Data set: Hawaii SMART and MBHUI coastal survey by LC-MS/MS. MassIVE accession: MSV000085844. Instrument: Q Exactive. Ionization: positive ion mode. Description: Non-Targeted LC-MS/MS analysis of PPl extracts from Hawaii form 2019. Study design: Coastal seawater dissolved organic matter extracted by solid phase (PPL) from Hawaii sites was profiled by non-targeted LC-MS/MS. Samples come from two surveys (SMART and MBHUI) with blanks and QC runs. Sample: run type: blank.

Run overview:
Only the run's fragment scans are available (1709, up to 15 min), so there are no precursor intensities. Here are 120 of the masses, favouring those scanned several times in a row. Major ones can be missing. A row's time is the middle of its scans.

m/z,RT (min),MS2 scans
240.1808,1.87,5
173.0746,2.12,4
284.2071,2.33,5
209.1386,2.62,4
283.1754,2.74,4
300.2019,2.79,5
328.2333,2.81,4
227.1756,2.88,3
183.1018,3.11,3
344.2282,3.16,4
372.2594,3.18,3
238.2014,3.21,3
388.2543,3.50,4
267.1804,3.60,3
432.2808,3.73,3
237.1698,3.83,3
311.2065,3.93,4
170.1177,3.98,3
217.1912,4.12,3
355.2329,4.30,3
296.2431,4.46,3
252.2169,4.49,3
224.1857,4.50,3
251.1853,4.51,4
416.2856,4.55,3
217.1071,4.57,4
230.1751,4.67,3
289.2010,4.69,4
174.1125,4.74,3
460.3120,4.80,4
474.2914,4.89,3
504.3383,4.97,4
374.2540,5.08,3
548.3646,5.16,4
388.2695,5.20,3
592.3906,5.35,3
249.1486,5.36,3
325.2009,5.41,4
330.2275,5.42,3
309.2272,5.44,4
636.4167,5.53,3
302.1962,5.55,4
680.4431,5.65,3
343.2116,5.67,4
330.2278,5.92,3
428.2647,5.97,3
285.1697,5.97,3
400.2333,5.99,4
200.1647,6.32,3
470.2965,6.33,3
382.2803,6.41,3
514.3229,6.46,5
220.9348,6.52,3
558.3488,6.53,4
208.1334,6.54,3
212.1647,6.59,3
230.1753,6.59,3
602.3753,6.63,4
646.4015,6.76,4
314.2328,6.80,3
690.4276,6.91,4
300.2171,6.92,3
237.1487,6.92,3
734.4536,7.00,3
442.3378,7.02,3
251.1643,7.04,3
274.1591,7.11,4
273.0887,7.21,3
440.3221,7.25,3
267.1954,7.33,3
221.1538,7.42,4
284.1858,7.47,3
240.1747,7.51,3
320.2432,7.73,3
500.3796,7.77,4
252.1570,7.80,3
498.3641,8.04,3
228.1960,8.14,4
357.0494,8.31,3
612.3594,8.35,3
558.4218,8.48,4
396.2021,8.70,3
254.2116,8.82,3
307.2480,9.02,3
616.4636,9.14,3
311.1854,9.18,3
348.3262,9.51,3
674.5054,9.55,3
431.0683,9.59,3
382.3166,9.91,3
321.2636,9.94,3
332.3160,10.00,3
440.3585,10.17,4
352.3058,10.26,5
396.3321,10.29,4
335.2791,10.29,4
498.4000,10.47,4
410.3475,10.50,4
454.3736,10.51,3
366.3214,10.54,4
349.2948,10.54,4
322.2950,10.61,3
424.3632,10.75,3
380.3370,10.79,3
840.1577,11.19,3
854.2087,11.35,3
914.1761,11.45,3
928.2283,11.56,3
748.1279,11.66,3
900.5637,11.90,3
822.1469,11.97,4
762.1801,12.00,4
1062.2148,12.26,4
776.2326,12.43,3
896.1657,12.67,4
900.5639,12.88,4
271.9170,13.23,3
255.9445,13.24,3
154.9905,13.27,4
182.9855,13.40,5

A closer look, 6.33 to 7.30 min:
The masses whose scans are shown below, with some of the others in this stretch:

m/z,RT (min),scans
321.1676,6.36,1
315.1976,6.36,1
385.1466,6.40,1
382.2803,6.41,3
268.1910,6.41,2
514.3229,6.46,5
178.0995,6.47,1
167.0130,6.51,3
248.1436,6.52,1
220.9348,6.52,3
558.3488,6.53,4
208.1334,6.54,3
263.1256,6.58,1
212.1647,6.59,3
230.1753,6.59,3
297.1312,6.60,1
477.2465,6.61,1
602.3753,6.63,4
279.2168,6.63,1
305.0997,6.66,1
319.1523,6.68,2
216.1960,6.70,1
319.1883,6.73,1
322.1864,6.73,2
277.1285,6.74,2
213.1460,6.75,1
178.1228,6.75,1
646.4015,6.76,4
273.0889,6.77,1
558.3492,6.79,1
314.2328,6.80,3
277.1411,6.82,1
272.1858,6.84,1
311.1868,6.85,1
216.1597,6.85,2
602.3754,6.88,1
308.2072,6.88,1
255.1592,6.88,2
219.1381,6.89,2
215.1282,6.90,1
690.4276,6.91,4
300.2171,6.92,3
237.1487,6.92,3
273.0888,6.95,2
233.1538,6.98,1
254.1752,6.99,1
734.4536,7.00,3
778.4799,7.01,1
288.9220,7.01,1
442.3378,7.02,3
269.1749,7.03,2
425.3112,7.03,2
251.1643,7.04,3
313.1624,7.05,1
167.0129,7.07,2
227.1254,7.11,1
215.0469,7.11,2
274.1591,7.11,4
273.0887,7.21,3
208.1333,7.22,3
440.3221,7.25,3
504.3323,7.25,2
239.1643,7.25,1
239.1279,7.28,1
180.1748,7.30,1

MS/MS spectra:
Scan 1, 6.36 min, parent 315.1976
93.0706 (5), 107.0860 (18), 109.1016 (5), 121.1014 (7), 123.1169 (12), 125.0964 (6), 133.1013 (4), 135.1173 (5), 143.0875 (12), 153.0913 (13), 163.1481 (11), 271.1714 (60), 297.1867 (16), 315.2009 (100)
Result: Fragments with one fitting formula: 163.1481 C12H19+, 135.1173 C10H15+, 133.1013 C10H13+, 123.1169 C9H15+, 121.1014 C9H13+, 109.1016 C8H13+, 107.0860 C8H11+, 93.0706 C7H9+.

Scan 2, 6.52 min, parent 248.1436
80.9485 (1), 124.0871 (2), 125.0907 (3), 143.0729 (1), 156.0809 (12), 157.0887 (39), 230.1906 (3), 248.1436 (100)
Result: Likely formula C18H17N ([M+H]+, ion C18H18N+).
Peak assignments:
248.1436 precursor
157.0887 C11H11N+•
156.0809 C11H10N+

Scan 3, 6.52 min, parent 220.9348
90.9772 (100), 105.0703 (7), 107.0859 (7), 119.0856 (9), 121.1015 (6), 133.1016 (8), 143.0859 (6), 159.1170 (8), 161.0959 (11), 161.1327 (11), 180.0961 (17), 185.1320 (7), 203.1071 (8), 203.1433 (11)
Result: Unknown.

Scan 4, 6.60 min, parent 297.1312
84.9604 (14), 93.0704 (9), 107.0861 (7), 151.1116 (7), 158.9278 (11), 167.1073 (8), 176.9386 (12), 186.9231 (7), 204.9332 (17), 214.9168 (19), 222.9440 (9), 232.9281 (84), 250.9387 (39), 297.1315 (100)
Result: Likely inorganic or metal-containing ion.

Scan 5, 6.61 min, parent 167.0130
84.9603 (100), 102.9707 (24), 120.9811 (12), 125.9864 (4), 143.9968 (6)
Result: Likely inorganic or metal-containing ion.

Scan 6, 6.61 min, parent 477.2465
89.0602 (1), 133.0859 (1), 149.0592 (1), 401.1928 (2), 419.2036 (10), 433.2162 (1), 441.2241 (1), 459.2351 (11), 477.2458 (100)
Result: Formula candidates: C24H38NaO8+, score 0.76; C21H37N2O10+, score 0.11. Top candidate: [M+Na]+ of C24H38O8. Under C24H38NaO8+: fragment formulas: 459.2351 C24H36NaO7+, 419.2036 C21H32NaO7+, 401.1928 C21H30NaO6+, 133.0859 C6H13O3+, 89.0602 C4H9O2+.

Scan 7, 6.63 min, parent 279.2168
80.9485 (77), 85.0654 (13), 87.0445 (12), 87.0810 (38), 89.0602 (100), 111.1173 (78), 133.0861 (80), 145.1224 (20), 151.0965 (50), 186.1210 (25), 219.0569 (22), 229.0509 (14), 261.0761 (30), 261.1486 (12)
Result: Likely formula C14H30O5 ([M+H]+, ion C14H31O5+). Class: Organooxygen compounds.
Peak assignments:
151.0965 C6H15O4+
145.1224 C8H17O2+
133.0861 C6H13O3+
111.1173 C8H15+
89.0602 C4H9O2+
87.0810 C5H11O+
87.0445 C4H7O2+
85.0654 C5H9O+

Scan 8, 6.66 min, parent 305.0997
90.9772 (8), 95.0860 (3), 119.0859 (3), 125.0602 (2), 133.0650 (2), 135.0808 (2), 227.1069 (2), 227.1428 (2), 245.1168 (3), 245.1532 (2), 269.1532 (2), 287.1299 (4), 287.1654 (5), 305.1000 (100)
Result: Best ion formula, uncertain: C14H18NaO6+. Another ion of the same compound would help confirm this.
Peak assignments:
305.1000 precursor
135.0808 C9H11O+
133.0650 C9H9O+
125.0602 C7H9O2+
119.0859 C9H11+
95.0860 C7H11+

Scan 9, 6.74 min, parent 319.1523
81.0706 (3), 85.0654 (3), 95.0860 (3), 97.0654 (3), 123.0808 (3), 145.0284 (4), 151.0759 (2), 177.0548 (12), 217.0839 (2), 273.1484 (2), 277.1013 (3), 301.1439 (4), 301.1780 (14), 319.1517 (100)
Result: Neutral losses: CH2O2 to 273.1484. Fragments with one fitting formula: 123.0808 C8H11O+, 97.0654 C6H9O+, 95.0860 C7H11+, 85.0654 C5H9O+, 81.0706 C6H9+.

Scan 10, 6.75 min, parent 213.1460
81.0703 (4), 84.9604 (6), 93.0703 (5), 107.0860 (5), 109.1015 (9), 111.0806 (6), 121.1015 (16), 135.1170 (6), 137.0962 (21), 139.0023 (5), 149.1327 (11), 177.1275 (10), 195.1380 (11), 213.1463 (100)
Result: No annotation.

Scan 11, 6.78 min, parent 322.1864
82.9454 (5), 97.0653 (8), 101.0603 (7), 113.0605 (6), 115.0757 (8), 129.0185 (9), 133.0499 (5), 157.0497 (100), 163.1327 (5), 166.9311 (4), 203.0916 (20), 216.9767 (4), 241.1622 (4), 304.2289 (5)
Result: Likely formula C14H24O7 ([M+NH4]+, ion C14H28NO7+).
Peak assignments:
203.0916 C9H15O5+
163.1327 C8H19O3+
157.0497 C7H9O4+
133.0499 C5H9O4+
129.0185 C5H5O4+
115.0757 C6H11O2+
113.0605 C6H9O2+
101.0603 C5H9O2+
97.0653 C6H9O+

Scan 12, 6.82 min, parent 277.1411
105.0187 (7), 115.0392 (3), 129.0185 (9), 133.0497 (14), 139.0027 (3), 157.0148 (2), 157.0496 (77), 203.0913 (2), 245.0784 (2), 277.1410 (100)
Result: Likely formula C14H22O4 ([M+Na]+, ion C14H22NaO4+). This scan alone may not settle the call.
Peak assignments:
277.1410 precursor
157.0496 C7H9O4+
133.0497 C5H9O4+
129.0185 C5H5O4+
105.0187 C3H5O4+

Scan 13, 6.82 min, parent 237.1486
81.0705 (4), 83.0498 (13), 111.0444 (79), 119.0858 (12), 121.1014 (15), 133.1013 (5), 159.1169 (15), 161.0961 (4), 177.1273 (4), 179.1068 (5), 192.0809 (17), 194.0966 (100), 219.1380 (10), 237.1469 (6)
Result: Composition C14H21O3+; not identified further. May be an in-source fragment.
Peak assignments:
237.1469 precursor
219.1380 C14H19O2+
179.1068 C11H15O2+
161.0961 C11H13O+
159.1169 C12H15+
133.1013 C10H13+
121.1014 C9H13+
119.0858 C9H11+
111.0444 C6H7O2+
83.0498 C5H7O+
81.0705 C6H9+

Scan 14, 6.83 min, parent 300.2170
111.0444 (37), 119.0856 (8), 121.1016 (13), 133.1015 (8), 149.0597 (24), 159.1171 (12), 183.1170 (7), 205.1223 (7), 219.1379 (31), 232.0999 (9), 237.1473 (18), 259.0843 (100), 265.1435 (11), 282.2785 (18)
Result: Composition C16H30NO4+; not identified further. This scan alone may not settle the call.

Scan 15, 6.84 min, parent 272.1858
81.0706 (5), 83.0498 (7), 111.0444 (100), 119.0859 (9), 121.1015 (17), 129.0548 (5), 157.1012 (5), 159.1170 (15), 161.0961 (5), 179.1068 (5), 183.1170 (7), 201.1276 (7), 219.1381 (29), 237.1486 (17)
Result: Appears at about the same time as scan 12, and together they fit one molecule, C14H22O4, as [M+Na]+ there and [M+NH4]+ here. So this ion is probably C14H26NO4+.
Peak assignments:
237.1486 C14H21O3+
219.1381 C14H19O2+
201.1276 C14H17O+
183.1170 C14H15+
179.1068 C11H15O2+
161.0961 C11H13O+
159.1170 C12H15+
157.1012 C12H13+
129.0548 C6H9O3+
121.1015 C9H13+
119.0859 C9H11+
111.0444 C6H7O2+
83.0498 C5H7O+
81.0706 C6H9+

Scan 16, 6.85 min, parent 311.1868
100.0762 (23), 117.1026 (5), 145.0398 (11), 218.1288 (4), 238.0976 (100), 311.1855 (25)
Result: Likely formula C18H22N4O ([M+H]+, ion C18H23N4O+).
Peak assignments:
311.1855 precursor
238.0976 C14H12N3O+
145.0398 C8H5N2O+
117.1026 C5H13N2O+
100.0762 C5H10NO+
Structure candidates for C18H22N4O [M+H]+, most likely first:
CCN(CC)C(=O)NC(=Nc1ccccc1)Nc1ccccc1 (in silico) 0.15
not listed 0.85

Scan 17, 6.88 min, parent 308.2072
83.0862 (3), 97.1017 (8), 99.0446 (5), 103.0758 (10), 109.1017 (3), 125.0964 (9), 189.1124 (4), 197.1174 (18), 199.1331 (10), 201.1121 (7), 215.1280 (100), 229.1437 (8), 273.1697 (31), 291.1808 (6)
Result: Likely formula C14H26O6 ([M+NH4]+, ion C14H30NO6+).
Peak assignments:
291.1808 C14H27O6+
273.1697 C14H25O5+
229.1437 C12H21O4+
215.1280 C11H19O4+
199.1331 C11H19O3+
197.1174 C11H17O3+
125.0964 C8H13O+
103.0758 C5H11O2+
99.0446 C5H7O2+
97.1017 C7H13+
Structure candidates for C14H26O6 [M+NH4]+, most likely first:
COCCOCCOC(=O)CCCCCCCC(=O)O (in silico) 0.13
not listed 0.87

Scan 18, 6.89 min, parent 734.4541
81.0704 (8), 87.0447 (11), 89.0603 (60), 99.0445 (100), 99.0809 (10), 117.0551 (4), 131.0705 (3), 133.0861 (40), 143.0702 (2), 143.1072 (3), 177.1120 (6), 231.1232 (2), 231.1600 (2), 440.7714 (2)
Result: Likely formula C33H64O16 ([M+NH4]+, ion C33H68NO16+).
Peak assignments:
177.1120 C8H17O4+
133.0861 C6H13O3+
99.0809 C6H11O+
99.0445 C5H7O2+
89.0603 C4H9O2+
87.0447 C4H7O2+
81.0704 C6H9+

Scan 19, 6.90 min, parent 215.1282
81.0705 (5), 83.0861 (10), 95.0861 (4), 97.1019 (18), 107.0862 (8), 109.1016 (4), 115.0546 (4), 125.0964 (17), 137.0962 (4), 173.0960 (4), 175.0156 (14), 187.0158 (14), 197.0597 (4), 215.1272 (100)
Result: Likely formula C11H18O4 ([M+H]+, ion C11H19O4+).
Peak assignments:
215.1272 precursor
137.0962 C9H13O+
125.0964 C8H13O+
115.0546 C9H7+
109.1016 C8H13+
107.0862 C8H11+
97.1019 C7H13+
95.0861 C7H11+
83.0861 C6H11+
81.0705 C6H9+

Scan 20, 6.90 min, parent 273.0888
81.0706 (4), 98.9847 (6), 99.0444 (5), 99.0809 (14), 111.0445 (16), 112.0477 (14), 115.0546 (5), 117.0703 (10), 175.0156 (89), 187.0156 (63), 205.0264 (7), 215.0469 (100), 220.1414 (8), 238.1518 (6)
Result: Best ion formula, uncertain: C12H18O5P+.
Peak assignments:
215.0469 C9H12O4P+
205.0264 C7H10O5P+
187.0156 C7H8O4P+
175.0156 C6H8O4P+
117.0703 C9H9+
115.0546 C9H7+
111.0445 C6H7O2+
99.0809 C6H11O+
99.0444 C5H7O2+
98.9847 H4O4P+
81.0706 C6H9+

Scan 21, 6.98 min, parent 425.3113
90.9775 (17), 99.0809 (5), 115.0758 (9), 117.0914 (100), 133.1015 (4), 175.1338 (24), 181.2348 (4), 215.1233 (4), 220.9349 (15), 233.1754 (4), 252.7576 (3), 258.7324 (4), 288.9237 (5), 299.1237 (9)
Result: [M+H]+ of C21H44O8; probably PPG (7), CC(O)COC(C)COC(C)COC(C)COC(C)COC(C)COC(C)CO or a near isomer. Class: Organooxygen compounds. This scan alone may not settle the call.
Peak assignments:
233.1754 C12H25O4+
175.1338 C9H19O3+
117.0914 C6H13O2+
115.0758 C6H11O2+
99.0809 C6H11O+
Structure candidates for C21H44O8 [M+H]+, most likely first:
PPG (7), CC(O)COC(C)COC(C)COC(C)COC(C)COC(C)COC(C)CO 0.27
CC(O)COCC(C)OCC(C)OCC(C)OCC(C)OCC(C)OCC(C)O 0.05
OCCCOCCCOCCCOCCCOCCCOCCCOCCCO 0.03
not listed 0.65

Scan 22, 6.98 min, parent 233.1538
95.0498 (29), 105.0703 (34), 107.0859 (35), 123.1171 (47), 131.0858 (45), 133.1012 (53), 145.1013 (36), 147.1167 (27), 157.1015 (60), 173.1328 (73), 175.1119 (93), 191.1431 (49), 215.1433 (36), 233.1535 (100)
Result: Composition C15H21O2+; not identified further.
Peak assignments:
233.1535 precursor
215.1433 C15H19O+
191.1431 C13H19O+
175.1119 C12H15O+
173.1328 C13H17+
157.1015 C12H13+
147.1167 C11H15+
145.1013 C11H13+
133.1012 C10H13+
131.0858 C10H11+
123.1171 C9H15+
107.0859 C8H11+
105.0703 C8H9+
95.0498 C6H7O+

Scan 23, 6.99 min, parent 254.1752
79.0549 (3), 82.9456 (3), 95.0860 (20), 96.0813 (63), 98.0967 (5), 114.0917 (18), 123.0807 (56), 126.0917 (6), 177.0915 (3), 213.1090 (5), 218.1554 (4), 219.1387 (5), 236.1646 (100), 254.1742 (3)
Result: Composition C14H24NO3+; not identified further.
Peak assignments:
254.1742 precursor
236.1646 C14H22NO2+
219.1387 C14H19O2+
126.0917 C7H12NO+
123.0807 C8H11O+
114.0917 C6H12NO+
98.0967 C6H12N+
96.0813 C6H10N+
95.0860 C7H11+

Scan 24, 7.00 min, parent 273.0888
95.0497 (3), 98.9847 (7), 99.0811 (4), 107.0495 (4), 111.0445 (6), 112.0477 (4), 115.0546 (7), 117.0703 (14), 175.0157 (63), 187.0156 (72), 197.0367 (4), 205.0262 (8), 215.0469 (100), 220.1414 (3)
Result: Best ion formula, uncertain: C12H18O5P+.
Peak assignments:
215.0469 C9H12O4P+
205.0262 C7H10O5P+
187.0156 C7H8O4P+
175.0157 C6H8O4P+
117.0703 C9H9+
115.0546 C9H7+
111.0445 C6H7O2+
107.0495 C7H7O+
98.9847 H4O4P+

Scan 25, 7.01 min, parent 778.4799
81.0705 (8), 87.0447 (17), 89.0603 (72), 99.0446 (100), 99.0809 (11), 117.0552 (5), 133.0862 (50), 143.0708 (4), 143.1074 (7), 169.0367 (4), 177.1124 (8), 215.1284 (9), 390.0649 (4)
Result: Likely formula C35H68O17 ([M+NH4]+, ion C35H72NO17+).
Peak assignments:
215.1284 C11H19O4+
177.1124 C8H17O4+
143.1074 C8H15O2+
133.0862 C6H13O3+
117.0552 C5H9O3+
99.0809 C6H11O+
99.0446 C5H7O2+
89.0603 C4H9O2+
87.0447 C4H7O2+
81.0705 C6H9+
Structure candidates for C35H68O17 [M+NH4]+, most likely first:
C#CCOCCOCCOCCOCCOCCOCCOCCOCCOCCOCCOCCOCCOCCOCCOCCOCCO 0.16
not listed 0.84

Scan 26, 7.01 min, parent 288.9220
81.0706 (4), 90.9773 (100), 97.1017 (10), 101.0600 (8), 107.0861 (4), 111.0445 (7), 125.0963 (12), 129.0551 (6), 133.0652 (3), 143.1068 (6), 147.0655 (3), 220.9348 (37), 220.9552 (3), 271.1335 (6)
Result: Unknown.

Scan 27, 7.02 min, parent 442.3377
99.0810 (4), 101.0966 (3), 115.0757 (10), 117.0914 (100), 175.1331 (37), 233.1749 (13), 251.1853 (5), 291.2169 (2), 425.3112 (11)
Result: Comes out with scan 21, and the two masses fit one molecule, C21H44O8, as [M+H]+ there and [M+NH4]+ here. [M+NH4]+ of C21H44O8, probably PPG (7), CC(O)COC(C)COC(C)COC(C)COC(C)COC(C)COC(C)CO.
Peak assignments:
425.3112 C21H45O8+
251.1853 C12H27O5+
233.1749 C12H25O4+
175.1331 C9H19O3+
117.0914 C6H13O2+
115.0757 C6H11O2+
Structure candidates for C21H44O8 [M+NH4]+, most likely first:
PPG (7), CC(O)COC(C)COC(C)COC(C)COC(C)COC(C)COC(C)CO 0.76
CC(O)COCC(C)OCC(C)OCC(C)OCC(C)OCC(C)OCC(C)O 0.04
not listed 0.20

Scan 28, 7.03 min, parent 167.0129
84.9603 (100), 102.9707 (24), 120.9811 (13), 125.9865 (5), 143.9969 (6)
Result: Likely inorganic or metal-containing ion.

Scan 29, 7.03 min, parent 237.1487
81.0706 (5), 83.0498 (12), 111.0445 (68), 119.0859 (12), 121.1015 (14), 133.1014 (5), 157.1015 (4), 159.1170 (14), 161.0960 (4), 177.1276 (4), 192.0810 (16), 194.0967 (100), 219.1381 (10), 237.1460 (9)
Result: Composition C14H21O3+; not identified further.
Peak assignments:
219.1381 C14H19O2+
161.0960 C11H13O+
159.1170 C12H15+
133.1014 C10H13+
121.1015 C9H13+
119.0859 C9H11+
111.0445 C6H7O2+
83.0498 C5H7O+
81.0706 C6H9+
Structure candidates for C14H20O3 [M+H]+, most likely first:
CC(=O)C=C(C)C12OOC(C=C1C)CC2(C)C 0.07
CC(=O)C=C(C)C12OC1(C)C1OC1CC2(C)C 0.04
not listed 0.89

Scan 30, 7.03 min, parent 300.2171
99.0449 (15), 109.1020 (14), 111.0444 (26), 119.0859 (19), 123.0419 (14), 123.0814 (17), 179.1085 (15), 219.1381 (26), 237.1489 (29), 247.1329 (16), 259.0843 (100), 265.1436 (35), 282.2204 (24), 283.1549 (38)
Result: Composition C16H30NO4+; not identified further. This scan alone may not settle the call.

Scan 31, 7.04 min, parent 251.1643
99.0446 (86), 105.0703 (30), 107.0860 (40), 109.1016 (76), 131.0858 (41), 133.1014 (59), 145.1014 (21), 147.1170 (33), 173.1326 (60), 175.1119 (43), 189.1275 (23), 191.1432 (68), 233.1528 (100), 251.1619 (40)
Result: Composition C15H23O3+; not identified further.
Peak assignments:
191.1432 C13H19O+
189.1275 C13H17O+
175.1119 C12H15O+
173.1326 C13H17+
147.1170 C11H15+
145.1014 C11H13+
133.1014 C10H13+
131.0858 C10H11+
109.1016 C8H13+
107.0860 C8H11+
105.0703 C8H9+
99.0446 C5H7O2+

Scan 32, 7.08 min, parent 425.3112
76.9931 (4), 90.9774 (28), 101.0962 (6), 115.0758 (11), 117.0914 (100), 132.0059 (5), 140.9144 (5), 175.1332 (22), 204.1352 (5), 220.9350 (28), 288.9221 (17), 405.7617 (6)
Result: [M+H]+ of C21H44O8, probably PPG (7), CC(O)COC(C)COC(C)COC(C)COC(C)COC(C)COC(C)CO.
Peak assignments:
175.1332 C9H19O3+
117.0914 C6H13O2+
115.0758 C6H11O2+
101.0962 C6H13O+
Structure candidates for C21H44O8 [M+H]+, most likely first:
PPG (7), CC(O)COC(C)COC(C)COC(C)COC(C)COC(C)COC(C)CO 0.76
CC(O)COCC(C)OCC(C)OCC(C)OCC(C)OCC(C)OCC(C)O 0.04
not listed 0.20

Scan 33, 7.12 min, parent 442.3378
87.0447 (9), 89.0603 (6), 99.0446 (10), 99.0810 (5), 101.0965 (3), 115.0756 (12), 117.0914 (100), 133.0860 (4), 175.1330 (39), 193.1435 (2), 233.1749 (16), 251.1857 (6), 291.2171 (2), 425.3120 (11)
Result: Elutes with scan 21, and together they fit one molecule, C21H44O8, as [M+H]+ there and [M+NH4]+ here. [M+NH4]+ of C21H44O8, probably PPG (7), CC(O)COC(C)COC(C)COC(C)COC(C)COC(C)COC(C)CO. Class: Organooxygen compounds.
Peak assignments:
425.3120 C21H45O8+
251.1857 C12H27O5+
233.1749 C12H25O4+
175.1330 C9H19O3+
133.0860 C6H13O3+
117.0914 C6H13O2+
115.0756 C6H11O2+
99.0810 C6H11O+
99.0446 C5H7O2+
89.0603 C4H9O2+ from *COC(C)CO
87.0447 C4H7O2+
Structure candidates for C21H44O8 [M+NH4]+, most likely first:
PPG (7), CC(O)COC(C)COC(C)COC(C)COC(C)COC(C)COC(C)CO 0.75
CC(O)COCC(C)OCC(C)OCC(C)OCC(C)OCC(C)OCC(C)O 0.04
not listed 0.21

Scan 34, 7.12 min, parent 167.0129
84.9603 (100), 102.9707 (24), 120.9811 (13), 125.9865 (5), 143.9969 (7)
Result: Likely inorganic or metal-containing ion.

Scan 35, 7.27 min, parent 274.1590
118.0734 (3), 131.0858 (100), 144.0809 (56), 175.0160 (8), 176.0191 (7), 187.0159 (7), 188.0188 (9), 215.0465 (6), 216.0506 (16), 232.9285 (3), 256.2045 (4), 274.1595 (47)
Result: Likely formula C20H19N ([M+H]+, ion C20H20N+).
Peak assignments:
274.1595 precursor
144.0809 C10H10N+
131.0858 C10H11+

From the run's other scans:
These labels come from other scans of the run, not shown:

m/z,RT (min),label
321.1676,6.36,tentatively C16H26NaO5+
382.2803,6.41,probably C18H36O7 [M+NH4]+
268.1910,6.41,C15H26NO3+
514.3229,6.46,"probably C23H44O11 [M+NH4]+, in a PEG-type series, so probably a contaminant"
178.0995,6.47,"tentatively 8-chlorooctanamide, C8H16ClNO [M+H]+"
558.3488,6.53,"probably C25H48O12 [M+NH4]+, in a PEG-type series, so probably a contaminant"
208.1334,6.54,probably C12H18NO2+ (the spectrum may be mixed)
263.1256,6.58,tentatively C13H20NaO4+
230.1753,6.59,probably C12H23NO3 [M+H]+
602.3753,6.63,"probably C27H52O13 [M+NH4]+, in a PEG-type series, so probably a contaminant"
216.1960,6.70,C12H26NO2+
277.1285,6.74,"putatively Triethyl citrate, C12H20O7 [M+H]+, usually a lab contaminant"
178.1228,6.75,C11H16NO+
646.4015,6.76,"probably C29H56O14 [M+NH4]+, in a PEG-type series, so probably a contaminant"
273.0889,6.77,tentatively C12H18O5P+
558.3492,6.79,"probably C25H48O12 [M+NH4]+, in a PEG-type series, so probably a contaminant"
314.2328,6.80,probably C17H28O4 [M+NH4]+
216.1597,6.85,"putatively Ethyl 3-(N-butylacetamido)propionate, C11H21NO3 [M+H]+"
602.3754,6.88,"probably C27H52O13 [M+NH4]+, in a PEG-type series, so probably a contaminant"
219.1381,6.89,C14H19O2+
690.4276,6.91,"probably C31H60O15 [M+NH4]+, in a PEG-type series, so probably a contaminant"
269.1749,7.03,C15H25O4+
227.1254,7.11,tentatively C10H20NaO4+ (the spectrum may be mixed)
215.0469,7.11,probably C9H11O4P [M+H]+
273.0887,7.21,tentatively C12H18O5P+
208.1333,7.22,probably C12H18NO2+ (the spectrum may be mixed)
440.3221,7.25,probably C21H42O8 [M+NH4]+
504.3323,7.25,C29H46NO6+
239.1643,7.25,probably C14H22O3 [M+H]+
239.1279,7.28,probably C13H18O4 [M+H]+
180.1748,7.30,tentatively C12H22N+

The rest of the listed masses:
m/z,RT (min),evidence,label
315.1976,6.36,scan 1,not assigned
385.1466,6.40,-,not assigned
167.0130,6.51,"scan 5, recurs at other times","probably an inorganic or metal-containing ion (perhaps background, or a peak's tail)"
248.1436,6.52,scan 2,probably C18H17N [M+H]+
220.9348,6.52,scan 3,not assigned
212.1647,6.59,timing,probably [M+H-H2O]+ of the molecule that gives 230.1753 (C12H23NO3)
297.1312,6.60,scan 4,probably an inorganic or metal-containing ion
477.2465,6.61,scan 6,not assigned
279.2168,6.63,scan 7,probably C14H30O5 [M+H]+
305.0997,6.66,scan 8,tentatively C14H18NaO6+
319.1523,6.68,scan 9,not assigned
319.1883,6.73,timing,probably [M+Na]+ of the molecule that gives 314.2328 (C17H28O4)
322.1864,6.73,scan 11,probably C14H24O7 [M+NH4]+
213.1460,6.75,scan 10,not assigned
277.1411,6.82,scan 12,probably C14H22O4 [M+Na]+
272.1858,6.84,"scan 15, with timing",probably [M+NH4]+ of the molecule that gives 277.1411 (C14H22O4)
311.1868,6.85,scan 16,probably C18H22N4O [M+H]+
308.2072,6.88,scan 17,probably C14H26O6 [M+NH4]+
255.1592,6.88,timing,probably [M+H]+ of the molecule that gives 277.1411 (C14H22O4)
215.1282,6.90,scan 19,probably C11H18O4 [M+H]+
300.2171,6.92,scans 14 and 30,probably C16H30NO4+
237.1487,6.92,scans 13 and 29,C14H21O3+
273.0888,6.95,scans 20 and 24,tentatively C12H18O5P+
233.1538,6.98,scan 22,C15H21O2+
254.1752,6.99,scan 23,C14H24NO3+
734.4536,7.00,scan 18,"probably C33H64O16 [M+NH4]+, in a PEG-type series, so probably a contaminant"
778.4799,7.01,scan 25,"probably C35H68O17 [M+NH4]+, in a PEG-type series, so probably a contaminant"
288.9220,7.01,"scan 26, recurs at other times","not assigned (perhaps background, or a peak's tail)"
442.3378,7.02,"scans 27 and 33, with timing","probably [M+NH4]+ of the molecule that gives 425.3112 (likely PPG (7) or an isomer), usually a lab contaminant"
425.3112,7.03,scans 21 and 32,"likely PPG (7) or an isomer, C21H44O8 [M+H]+, usually a lab contaminant"
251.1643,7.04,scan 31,C15H23O3+
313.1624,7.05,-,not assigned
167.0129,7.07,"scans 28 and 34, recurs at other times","probably an inorganic or metal-containing ion (perhaps background, or a peak's tail)"
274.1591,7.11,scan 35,probably C20H19N [M+H]+

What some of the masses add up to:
- At 6.59 min, 2 masses probably come from one molecule, C12H23NO3: 230.1753 [M+H]+ and 212.1647 [M+H-H2O]+.
- At 6.80 min, 2 masses probably come from one molecule, C17H28O4: 314.2328 [M+NH4]+ and 319.1883 [M+Na]+.
- At 6.82 min, 3 masses probably come from one molecule, C14H22O4: 277.1411 [M+Na]+, 255.1592 [M+H]+ and 272.1858 [M+NH4]+.
- At 7.03 min, 2 masses probably come from one molecule, likely PPG (7) or an isomer (C21H44O8), usually a lab contaminant: 425.3112 [M+H]+ and 442.3378 [M+NH4]+.